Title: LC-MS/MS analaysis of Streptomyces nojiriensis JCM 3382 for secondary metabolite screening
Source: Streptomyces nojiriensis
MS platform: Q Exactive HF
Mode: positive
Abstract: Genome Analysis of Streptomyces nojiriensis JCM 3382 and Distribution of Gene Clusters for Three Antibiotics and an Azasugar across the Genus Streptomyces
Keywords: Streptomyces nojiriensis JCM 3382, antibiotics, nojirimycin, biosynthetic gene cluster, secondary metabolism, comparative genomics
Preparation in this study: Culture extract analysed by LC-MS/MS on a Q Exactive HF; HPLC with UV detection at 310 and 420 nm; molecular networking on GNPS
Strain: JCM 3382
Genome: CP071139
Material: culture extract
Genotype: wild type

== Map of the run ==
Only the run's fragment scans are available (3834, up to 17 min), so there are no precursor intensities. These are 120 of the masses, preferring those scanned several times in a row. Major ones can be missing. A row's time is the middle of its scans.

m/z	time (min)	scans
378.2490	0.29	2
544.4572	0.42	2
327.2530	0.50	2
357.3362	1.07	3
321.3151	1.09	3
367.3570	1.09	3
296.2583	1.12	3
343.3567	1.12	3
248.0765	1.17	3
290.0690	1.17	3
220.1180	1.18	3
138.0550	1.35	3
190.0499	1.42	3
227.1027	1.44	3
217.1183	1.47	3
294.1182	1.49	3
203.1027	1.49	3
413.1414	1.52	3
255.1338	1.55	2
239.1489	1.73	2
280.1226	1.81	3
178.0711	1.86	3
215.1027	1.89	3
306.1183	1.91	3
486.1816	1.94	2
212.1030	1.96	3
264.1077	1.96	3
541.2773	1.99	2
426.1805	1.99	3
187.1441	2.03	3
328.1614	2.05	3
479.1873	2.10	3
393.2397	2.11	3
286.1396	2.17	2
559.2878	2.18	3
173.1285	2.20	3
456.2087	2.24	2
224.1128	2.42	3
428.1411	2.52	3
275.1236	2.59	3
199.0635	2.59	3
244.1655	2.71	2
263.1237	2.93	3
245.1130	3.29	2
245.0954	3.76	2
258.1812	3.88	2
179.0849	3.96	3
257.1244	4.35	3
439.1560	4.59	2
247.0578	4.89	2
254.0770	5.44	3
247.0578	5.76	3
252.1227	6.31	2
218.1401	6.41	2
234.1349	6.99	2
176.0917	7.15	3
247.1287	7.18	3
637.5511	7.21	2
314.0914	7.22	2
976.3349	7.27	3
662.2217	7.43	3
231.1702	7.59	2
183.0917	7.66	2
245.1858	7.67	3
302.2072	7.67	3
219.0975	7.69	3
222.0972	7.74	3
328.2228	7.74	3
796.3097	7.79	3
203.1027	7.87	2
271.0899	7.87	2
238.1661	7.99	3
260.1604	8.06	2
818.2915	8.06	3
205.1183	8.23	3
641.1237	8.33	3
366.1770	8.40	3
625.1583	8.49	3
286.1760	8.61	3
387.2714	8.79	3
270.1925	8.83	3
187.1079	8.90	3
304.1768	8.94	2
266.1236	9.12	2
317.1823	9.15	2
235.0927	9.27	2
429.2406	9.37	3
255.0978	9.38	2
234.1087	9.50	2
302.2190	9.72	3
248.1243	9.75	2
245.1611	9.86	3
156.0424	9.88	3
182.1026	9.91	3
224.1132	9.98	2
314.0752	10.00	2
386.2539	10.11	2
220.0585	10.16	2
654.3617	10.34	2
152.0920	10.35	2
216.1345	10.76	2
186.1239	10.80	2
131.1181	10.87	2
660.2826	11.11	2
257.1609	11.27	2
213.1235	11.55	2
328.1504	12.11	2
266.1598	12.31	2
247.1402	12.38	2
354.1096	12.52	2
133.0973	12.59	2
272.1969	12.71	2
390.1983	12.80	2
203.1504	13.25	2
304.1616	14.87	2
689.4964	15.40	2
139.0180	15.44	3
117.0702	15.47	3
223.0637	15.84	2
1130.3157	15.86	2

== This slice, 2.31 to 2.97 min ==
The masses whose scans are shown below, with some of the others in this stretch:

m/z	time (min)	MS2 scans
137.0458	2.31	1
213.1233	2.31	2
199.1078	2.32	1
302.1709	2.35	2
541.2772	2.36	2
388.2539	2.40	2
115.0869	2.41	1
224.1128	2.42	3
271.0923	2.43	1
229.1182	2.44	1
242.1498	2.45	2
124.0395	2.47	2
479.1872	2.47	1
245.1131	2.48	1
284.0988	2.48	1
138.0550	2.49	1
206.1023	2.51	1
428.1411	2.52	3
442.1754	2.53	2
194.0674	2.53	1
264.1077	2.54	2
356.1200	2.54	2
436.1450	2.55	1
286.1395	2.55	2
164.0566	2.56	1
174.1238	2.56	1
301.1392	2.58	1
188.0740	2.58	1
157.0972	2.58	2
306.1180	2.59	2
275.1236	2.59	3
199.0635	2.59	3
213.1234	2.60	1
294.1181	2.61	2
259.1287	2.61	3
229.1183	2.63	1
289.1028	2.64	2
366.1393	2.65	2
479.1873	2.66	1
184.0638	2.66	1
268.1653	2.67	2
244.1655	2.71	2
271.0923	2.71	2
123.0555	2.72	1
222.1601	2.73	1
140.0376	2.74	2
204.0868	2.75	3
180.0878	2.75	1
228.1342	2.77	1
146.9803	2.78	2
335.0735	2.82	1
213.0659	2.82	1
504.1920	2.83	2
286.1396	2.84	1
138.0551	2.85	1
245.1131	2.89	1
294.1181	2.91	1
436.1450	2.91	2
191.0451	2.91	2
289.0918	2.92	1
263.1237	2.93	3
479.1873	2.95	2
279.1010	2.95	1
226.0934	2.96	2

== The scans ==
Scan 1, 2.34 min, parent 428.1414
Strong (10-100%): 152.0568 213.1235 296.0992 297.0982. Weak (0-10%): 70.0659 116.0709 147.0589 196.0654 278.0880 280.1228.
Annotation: Likely formula C16H21N5O9 ([M+H]+, ion C16H22N5O9+). Estimated probability 0.81. Class: Purine nucleosides. A better scan would help confirm this.
Annotated peaks:
- 70.0659 C4H8N+
- 116.0709 C5H10NO2+
- 152.0568 C5H6N5O+
- 213.1235 C10H17N2O3+
- 278.0880 C10H16NO8+
- 296.0992 C11H14N5O5+

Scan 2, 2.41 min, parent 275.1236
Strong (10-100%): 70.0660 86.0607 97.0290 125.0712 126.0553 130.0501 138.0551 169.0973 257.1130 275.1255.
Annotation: Ion formula C11H19N2O6+; adduct and structure open. Estimated probability 0.98.
Annotated peaks:
- 70.0660 C4H8N+
- 86.0607 C4H8NO+
- 97.0290 C5H5O2+
- 125.0712 C6H9N2O+
- 126.0553 C6H8NO2+
- 130.0501 C5H8NO3+
- 138.0551 C7H8NO2+
- 169.0973 C8H13N2O2+
- 257.1130 C11H17N2O5+
- 275.1255 precursor

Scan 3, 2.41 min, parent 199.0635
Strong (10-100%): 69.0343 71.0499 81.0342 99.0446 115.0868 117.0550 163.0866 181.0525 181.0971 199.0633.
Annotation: Mass differences fit H2O to 181.0525, HCl to 163.0866. Fragments with one fitting formula: 163.0866 C9H11N2O+. No confident formula. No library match.

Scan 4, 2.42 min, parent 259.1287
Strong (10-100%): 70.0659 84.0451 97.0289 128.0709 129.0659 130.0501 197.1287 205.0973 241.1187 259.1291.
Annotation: Ion formula C11H19N2O5+; adduct and structure open. Estimated probability 0.96.
Annotated peaks:
- 70.0659 C4H8N+
- 84.0451 C4H6NO+
- 97.0289 C5H5O2+
- 128.0709 C6H10NO2+
- 129.0659 C5H9N2O2+
- 130.0501 C5H8NO3+
- 197.1287 C10H17N2O2+
- 205.0973 C11H13N2O2+
- 241.1187 C11H17N2O4+
- 259.1291 precursor

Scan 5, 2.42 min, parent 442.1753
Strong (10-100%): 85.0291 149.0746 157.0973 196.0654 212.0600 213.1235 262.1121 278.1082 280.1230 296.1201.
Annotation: Mass differences fit C6H10O5 to 280.1230, C6H12O6 to 262.1121. Fragments with one fitting formula: 157.0973 C7H13N2O2+, 85.0291 C4H5O2+. Candidate ion formulas, none certain: C18H28N5O6S+ 0.14. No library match.

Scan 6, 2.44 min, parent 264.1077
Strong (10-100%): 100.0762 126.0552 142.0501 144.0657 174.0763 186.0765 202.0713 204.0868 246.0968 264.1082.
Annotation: [M+H]+ of C10H17NO7; best candidate, uncertain: CC(O)C(NC(CCCC(=O)O)C(=O)O)C(=O)O. Estimated probability 0.52.
Ranked candidates:
- 0.52 CC(O)C(NC(CCCC(=O)O)C(=O)O)C(=O)O as [M+H]+
- 0.05 2-(2,3,4,5-tetrahydroxypentylamino)pentanedioic acid, O=C(O)CCC(NCC(O)C(O)C(O)CO)C(=O)O as [M+H-H2O]+
- 0.43 other
Annotated peaks:
- 100.0762 C5H10NO+
- 126.0552 C6H8NO2+
- 142.0501 C6H8NO3+
- 144.0657 C6H10NO3+
- 174.0763 C7H12NO4+
- 186.0765 C8H12NO4+
- 202.0713 C8H12NO5+
- 204.0868 C8H14NO5+
- 264.1082 precursor

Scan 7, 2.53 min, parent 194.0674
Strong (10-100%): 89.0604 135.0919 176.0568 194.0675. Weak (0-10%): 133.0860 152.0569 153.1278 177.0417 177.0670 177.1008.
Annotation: Likely formula C7H7N5O2 ([M+H]+, ion C7H8N5O2+).

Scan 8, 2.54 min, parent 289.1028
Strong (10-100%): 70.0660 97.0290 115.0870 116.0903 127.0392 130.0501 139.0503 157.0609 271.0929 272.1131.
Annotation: Likely formula C11H16N2O7 ([M+H]+, ion C11H17N2O7+). Estimated probability 0.97.
Annotated peaks:
- 70.0660 C4H8N+
- 97.0290 C5H5O2+
- 115.0870 C5H11N2O+
- 127.0392 C6H7O3+
- 130.0501 C5H8NO3+
- 139.0503 C6H7N2O2+
- 157.0609 C6H9N2O3+
- 271.0929 C11H15N2O6+

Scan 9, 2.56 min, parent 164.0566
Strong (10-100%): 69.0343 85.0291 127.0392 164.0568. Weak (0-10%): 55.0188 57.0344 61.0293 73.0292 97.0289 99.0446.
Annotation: Best ion formula, uncertain: C6H6N5O+. This spectrum alone may not be enough to confirm it.

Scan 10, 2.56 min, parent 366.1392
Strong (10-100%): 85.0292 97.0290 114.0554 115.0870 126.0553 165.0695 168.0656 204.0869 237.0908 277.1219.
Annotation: Ion formula C14H24NO10+; adduct and structure open. Estimated probability 1.00. Class: Organooxygen compounds.
Annotated peaks:
- 85.0292 C4H5O2+
- 97.0290 C5H5O2+
- 114.0554 C5H8NO2+
- 126.0553 C6H8NO2+
- 165.0695 C13H9+
- 168.0656 C8H10NO3+
- 204.0869 C8H14NO5+

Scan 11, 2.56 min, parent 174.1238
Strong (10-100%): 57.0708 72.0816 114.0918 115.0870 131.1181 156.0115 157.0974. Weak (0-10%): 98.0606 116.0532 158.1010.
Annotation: Likely formula C7H15N3O2 ([M+H]+, ion C7H16N3O2+). Estimated probability 0.99.
Ranked candidates for C7H15N3O2 [M+H]+:
- 0.21 N-[4-(carbamoylamino)butyl]acetamide, CC(=O)NCCCCNC(N)=O (in silico)
- 0.79 other
Annotated peaks:
- 57.0708 C4H9+
- 72.0816 C4H10N+
- 98.0606 C5H8NO+
- 114.0918 C6H12NO+
- 115.0870 C5H11N2O+
- 131.1181 C6H15N2O+
- 157.0974 C7H13N2O2+

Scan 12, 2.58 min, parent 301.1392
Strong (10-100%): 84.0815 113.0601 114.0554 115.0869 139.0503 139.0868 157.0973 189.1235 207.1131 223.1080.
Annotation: Best ion formula, uncertain: C13H21N2O6+. Estimated probability 0.81.
Annotated peaks:
- 84.0815 C5H10N+
- 113.0601 C6H9O2+
- 114.0554 C5H8NO2+
- 115.0869 C5H11N2O+
- 139.0503 C6H7N2O2+
- 139.0868 C7H11N2O+
- 157.0973 C7H13N2O2+
- 189.1235 C8H17N2O3+
- 207.1131 C11H15N2O2+
- 223.1080 C11H15N2O3+

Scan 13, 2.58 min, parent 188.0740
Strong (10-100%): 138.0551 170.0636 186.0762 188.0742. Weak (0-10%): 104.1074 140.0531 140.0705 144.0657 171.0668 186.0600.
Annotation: Likely formula C8H13NO2S ([M+H]+, ion C8H14NO2S+). Estimated probability 0.83.
Annotated peaks:
- 138.0551 C7H8NO2+
- 140.0531 C7H10NS+
- 140.0705 C7H10NO2+
- 170.0636 C8H12NOS+
- 188.0742 precursor

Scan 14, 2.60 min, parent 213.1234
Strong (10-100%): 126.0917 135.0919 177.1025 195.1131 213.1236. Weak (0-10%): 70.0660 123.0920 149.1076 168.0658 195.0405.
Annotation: Ion formula C10H17N2O3+; adduct and structure open. Estimated probability 0.99.
Annotated peaks:
- 70.0660 C4H8N+
- 123.0920 C7H11N2+
- 126.0917 C7H12NO+
- 135.0919 C8H11N2+
- 149.1076 C9H13N2+
- 168.0658 C8H10NO3+
- 177.1025 C10H13N2O+
- 195.1131 C10H15N2O2+
- 213.1236 precursor

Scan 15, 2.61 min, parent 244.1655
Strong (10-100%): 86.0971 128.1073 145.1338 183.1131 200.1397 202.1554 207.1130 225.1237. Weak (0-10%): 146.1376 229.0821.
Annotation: Likely formula C11H21N3O3 ([M+H]+, ion C11H22N3O3+). Estimated probability 0.97. Class: Carboxylic acids and derivatives.
Ranked candidates for C11H21N3O3 [M+H]+:
- 0.19 CC(=O)NCCCCCNC(=O)CNC(C)=O (in silico)
- 0.81 other
Annotated peaks:
- 86.0971 C5H12N+
- 128.1073 C7H14NO+
- 145.1338 C7H17N2O+
- 183.1131 C9H15N2O2+
- 200.1397 C9H18N3O2+
- 202.1554 C9H20N3O2+

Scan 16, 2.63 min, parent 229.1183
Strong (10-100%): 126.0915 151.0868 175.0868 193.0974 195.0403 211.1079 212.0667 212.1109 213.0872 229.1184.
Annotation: Likely formula C10H16N2O4 ([M+H]+, ion C10H17N2O4+). Estimated probability 0.85.
Annotated peaks:
- 126.0915 C7H12NO+
- 151.0868 C8H11N2O+
- 175.0868 C10H11N2O+
- 193.0974 C10H13N2O2+
- 211.1079 C10H15N2O3+
- 213.0872 C9H13N2O4+
- 229.1184 precursor

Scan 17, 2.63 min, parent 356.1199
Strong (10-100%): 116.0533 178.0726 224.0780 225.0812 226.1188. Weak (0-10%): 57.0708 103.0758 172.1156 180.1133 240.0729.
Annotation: Likely formula C13H17N5O7 ([M+H]+, ion C13H18N5O7+). Estimated probability 0.92.
Ranked candidates for C13H17N5O7 [M+H]+:
- 0.28 CC(Nc1nc(O)c2ncn(C3OC(CO)C(O)C3O)c2n1)C(=O)O
- 0.72 other
Annotated peaks:
- 57.0708 C4H9+
- 103.0758 C5H11O2+
- 178.0726 C7H8N5O+
- 180.1133 C9H14N3O+
- 224.0780 C8H10N5O3+
- 226.1188 C10H16N3O3+
- 240.0729 C8H10N5O4+

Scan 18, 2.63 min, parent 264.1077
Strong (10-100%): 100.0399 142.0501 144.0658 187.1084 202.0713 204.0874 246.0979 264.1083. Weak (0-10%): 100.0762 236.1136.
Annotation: Ion formula C10H18NO7+; adduct and structure open. Estimated probability 0.97.
Annotated peaks:
- 100.0399 C4H6NO2+
- 100.0762 C5H10NO+
- 142.0501 C6H8NO3+
- 144.0658 C6H10NO3+
- 202.0713 C8H12NO5+
- 204.0874 C8H14NO5+
- 236.1136 C9H18NO6+
- 246.0979 C10H16NO6+
- 264.1083 precursor

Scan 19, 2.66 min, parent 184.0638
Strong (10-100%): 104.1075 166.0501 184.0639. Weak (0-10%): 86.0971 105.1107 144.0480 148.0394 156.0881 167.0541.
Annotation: Mass differences fit SO3 to 104.1075. Fragments with one fitting formula: 104.1075 C5H14NO+. No confident formula. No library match.

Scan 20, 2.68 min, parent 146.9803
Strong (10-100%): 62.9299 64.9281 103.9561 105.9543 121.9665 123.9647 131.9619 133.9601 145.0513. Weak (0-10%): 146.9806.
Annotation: Likely inorganic or metal-containing ion. Estimated probability 0.80.

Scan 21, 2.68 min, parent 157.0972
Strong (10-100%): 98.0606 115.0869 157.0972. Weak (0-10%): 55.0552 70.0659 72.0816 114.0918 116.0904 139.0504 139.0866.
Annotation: Appears at about the same time as scan 11, and the two masses fit one molecule, C7H15N3O2, as [M+H]+ there and [M+H-NH3]+ here. That would make the ion C7H13N2O2+.
Annotated peaks:
- 70.0659 C4H8N+
- 72.0816 C4H10N+
- 98.0606 C5H8NO+
- 114.0918 C6H12NO+
- 115.0869 C5H11N2O+
- 157.0972 precursor

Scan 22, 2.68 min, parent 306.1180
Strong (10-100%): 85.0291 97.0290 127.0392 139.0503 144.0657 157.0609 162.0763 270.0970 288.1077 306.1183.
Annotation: Ion formula C12H20NO8+; adduct and structure open. Estimated probability 0.99.
Annotated peaks:
- 85.0291 C4H5O2+
- 97.0290 C5H5O2+
- 127.0392 C6H7O3+
- 144.0657 C6H10NO3+
- 162.0763 C6H12NO4+
- 270.0970 C12H16NO6+
- 288.1077 C12H18NO7+
- 306.1183 precursor

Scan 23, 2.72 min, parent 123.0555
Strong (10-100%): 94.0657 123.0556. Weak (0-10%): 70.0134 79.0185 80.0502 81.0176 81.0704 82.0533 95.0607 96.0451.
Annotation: Best ion formula, uncertain: C6H7N2O+.

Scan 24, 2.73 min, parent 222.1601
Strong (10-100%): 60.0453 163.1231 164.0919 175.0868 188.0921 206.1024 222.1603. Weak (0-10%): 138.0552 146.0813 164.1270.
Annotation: Likely formula C12H19N3O ([M+H]+, ion C12H20N3O+).

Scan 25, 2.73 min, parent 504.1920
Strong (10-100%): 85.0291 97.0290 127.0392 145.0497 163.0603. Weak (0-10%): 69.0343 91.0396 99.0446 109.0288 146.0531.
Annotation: Likely formula C18H30O15 ([M+NH4]+, ion C18H34NO15+). Estimated probability 0.97. Class: Organooxygen compounds.
Annotated peaks:
- 69.0343 C4H5O+
- 85.0291 C4H5O2+
- 91.0396 C3H7O3+
- 97.0290 C5H5O2+
- 99.0446 C5H7O2+
- 109.0288 C6H5O2+
- 127.0392 C6H7O3+
- 145.0497 C6H9O4+
- 163.0603 C6H11O5+

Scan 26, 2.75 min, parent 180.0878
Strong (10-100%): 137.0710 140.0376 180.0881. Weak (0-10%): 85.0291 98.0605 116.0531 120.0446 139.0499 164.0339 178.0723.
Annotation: Fragments with one fitting formula: 137.0710 C7H9N2O+. No confident formula. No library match.

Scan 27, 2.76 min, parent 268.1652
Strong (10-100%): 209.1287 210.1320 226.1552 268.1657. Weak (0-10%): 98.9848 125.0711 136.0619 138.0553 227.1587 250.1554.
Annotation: Likely formula C13H21N3O3 ([M+H]+, ion C13H22N3O3+). Estimated probability 0.92. Class: Carboxylic acids and derivatives.
Ranked candidates for C13H21N3O3 [M+H]+:
- 0.21 CC(=O)NCCCCC1NC(=O)C2CCCN2C1=O (in silico)
- 0.79 other
Annotated peaks:
- 125.0711 C6H9N2O+
- 209.1287 C11H17N2O2+
- 226.1552 C11H20N3O2+
- 250.1554 C13H20N3O2+
- 268.1657 precursor

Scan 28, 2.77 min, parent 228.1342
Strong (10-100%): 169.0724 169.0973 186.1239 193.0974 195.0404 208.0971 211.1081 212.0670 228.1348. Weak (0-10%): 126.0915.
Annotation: Best ion formula, uncertain: C10H18N3O3+. Estimated probability 0.78.
Annotated peaks:
- 126.0915 C7H12NO+
- 169.0973 C8H13N2O2+
- 186.1239 C8H16N3O2+
- 193.0974 C10H13N2O2+
- 211.1081 C10H15N2O3+
- 228.1348 precursor

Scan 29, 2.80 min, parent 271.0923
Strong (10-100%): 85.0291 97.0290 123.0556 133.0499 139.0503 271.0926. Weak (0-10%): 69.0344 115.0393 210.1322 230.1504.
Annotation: This mass peaks at the same time as that of scan 8, and together they fit one molecule, C11H16N2O7, as [M+H]+ there and [M+H-H2O]+ here. That would make the ion C11H15N2O6+.
Annotated peaks:
- 69.0344 C4H5O+
- 85.0291 C4H5O2+
- 97.0290 C5H5O2+
- 115.0393 C5H7O3+
- 123.0556 C6H7N2O+
- 133.0499 C5H9O4+
- 139.0503 C6H7N2O2+
- 271.0926 precursor

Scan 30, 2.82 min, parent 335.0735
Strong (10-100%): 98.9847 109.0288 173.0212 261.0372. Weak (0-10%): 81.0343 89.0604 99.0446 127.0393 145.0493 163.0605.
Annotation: Likely formula C9H19O11P ([M+H]+, ion C9H20O11P+). Estimated probability 0.97. Class: Glycerophospholipids.
Ranked candidates for C9H19O11P [M+H]+:
- 0.22 Glycerylphosphoinositol, O=P(O)(OCC(O)CO)OC1C(O)C(O)C(O)C(O)C1O
- 0.04 O=P(O)(OCC(O)CO)OC1OC(CO)C(O)C(O)C1O
- 0.03 O=P(O)(OC(CO)CO)OC1C(O)C(O)C(O)C(O)C1O (in silico)
- 0.71 other
Annotated peaks:
- 81.0343 C5H5O+
- 89.0604 C4H9O2+
- 98.9847 H4O4P+
- 99.0446 C5H7O2+
- 109.0288 C6H5O2+
- 127.0393 C6H7O3+
- 163.0605 C6H11O5+
- 173.0212 C3H10O6P+
- 261.0372 C6H14O9P+

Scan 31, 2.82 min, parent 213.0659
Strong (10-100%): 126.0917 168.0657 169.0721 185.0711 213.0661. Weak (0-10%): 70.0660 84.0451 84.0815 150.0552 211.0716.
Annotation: Likely formula C12H8N2O2 ([M+H]+, ion C12H9N2O2+).

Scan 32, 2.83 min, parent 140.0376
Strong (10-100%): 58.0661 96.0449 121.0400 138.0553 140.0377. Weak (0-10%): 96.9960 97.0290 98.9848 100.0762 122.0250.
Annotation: Likely formula C3H9NO3S ([M+H]+, ion C3H10NO3S+).

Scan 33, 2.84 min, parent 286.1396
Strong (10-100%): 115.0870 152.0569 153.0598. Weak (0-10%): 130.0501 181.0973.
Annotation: Best ion formula, uncertain: C12H20N3O5+. This ion alone may not settle the call.

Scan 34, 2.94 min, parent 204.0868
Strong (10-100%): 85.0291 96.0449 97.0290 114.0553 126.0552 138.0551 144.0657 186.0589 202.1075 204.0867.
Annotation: Ion formula C8H14NO5+; adduct and structure open. Estimated probability 1.00.
Annotated peaks:
- 85.0291 C4H5O2+
- 96.0449 C5H6NO+
- 97.0290 C5H5O2+
- 114.0553 C5H8NO2+
- 126.0552 C6H8NO2+
- 138.0551 C7H8NO2+
- 144.0657 C6H10NO3+
- 204.0867 precursor

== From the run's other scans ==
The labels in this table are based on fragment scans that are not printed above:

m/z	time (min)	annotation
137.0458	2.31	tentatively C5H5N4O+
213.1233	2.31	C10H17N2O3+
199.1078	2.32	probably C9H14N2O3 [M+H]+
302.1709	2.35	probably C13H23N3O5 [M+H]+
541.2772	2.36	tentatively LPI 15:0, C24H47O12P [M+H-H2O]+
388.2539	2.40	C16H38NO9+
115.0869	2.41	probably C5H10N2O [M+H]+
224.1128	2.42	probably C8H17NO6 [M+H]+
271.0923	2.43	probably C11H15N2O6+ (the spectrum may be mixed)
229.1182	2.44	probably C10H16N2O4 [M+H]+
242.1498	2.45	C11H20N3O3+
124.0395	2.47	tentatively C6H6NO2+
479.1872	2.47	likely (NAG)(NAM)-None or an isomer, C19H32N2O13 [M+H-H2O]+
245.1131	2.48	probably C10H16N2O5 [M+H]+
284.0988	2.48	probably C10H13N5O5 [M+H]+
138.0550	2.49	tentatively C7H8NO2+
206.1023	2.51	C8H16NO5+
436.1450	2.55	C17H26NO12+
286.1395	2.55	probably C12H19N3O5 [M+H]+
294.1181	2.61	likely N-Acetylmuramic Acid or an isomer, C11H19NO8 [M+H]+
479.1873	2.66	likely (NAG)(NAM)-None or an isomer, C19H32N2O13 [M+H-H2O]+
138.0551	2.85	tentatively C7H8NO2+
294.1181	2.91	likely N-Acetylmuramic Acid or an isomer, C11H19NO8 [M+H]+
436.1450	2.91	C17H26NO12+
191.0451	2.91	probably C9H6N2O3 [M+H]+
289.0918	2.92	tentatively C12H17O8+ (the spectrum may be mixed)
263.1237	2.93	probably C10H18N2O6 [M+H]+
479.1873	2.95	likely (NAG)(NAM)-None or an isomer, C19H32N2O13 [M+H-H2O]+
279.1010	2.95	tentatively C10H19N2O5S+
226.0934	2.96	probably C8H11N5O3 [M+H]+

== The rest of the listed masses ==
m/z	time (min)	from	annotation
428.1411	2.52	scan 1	probably C16H21N5O9 [M+H]+
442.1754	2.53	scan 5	no label
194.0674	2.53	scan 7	probably C7H7N5O2 [M+H]+
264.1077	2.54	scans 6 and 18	tentatively CC(O)C(NC(CCCC(=O)O)C(=O)O)C(=O)O, C10H17NO7 [M+H]+
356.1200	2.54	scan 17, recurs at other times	probably C13H17N5O7 [M+H]+ (perhaps background, or a peak's tail)
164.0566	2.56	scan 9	tentatively C6H6N5O+
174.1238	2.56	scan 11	probably C7H15N3O2 [M+H]+
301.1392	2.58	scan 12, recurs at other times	tentatively C13H21N2O6+ (perhaps background, or a peak's tail)
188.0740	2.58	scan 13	probably C8H13NO2S [M+H]+
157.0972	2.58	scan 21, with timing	probably [M+H-NH3]+ of the molecule that gives 174.1238 (C7H15N3O2)
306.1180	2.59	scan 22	C12H20NO8+
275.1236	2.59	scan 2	C11H19N2O6+
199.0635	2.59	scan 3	no label
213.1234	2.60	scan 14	C10H17N2O3+
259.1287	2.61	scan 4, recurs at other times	C11H19N2O5+ (perhaps background, or a peak's tail)
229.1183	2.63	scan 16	probably C10H16N2O4 [M+H]+
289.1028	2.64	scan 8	probably C11H16N2O7 [M+H]+
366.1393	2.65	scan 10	C14H24NO10+
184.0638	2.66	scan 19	no label
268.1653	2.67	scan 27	probably C13H21N3O3 [M+H]+
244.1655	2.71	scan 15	probably C11H21N3O3 [M+H]+
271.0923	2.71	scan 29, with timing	probably [M+H-H2O]+ of the molecule that gives 289.1028 (C11H16N2O7)
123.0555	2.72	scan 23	tentatively C6H7N2O+
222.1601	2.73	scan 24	probably C12H19N3O [M+H]+
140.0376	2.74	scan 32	probably C3H9NO3S [M+H]+
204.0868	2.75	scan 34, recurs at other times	C8H14NO5+ (perhaps background, or a peak's tail)
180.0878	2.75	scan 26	no label
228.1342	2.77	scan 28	tentatively C10H18N3O3+
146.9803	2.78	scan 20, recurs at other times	probably an inorganic or metal-containing ion (perhaps background, or a peak's tail)
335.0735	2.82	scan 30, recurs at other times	probably C9H19O11P [M+H]+ (perhaps background, or a peak's tail)
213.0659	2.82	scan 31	probably C12H8N2O2 [M+H]+
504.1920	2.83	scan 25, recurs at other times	probably C18H30O15 [M+NH4]+ (perhaps background, or a peak's tail)
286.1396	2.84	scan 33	tentatively C12H20N3O5+
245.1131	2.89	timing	probably [M+H-H2O]+ of the molecule that gives 263.1237 (C10H18N2O6)

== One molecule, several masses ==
- At 2.56 min, 2 masses probably come from one molecule, C7H15N3O2: 174.1238 [M+H]+ and 157.0972 [M+H-NH3]+.
- At 2.64 min, 2 masses probably come from one molecule, C11H16N2O7: 289.1028 [M+H]+ and 271.0923 [M+H-H2O]+.
- At 2.93 min, 2 masses probably come from one molecule, C10H18N2O6: 263.1237 [M+H]+ and 245.1131 [M+H-H2O]+.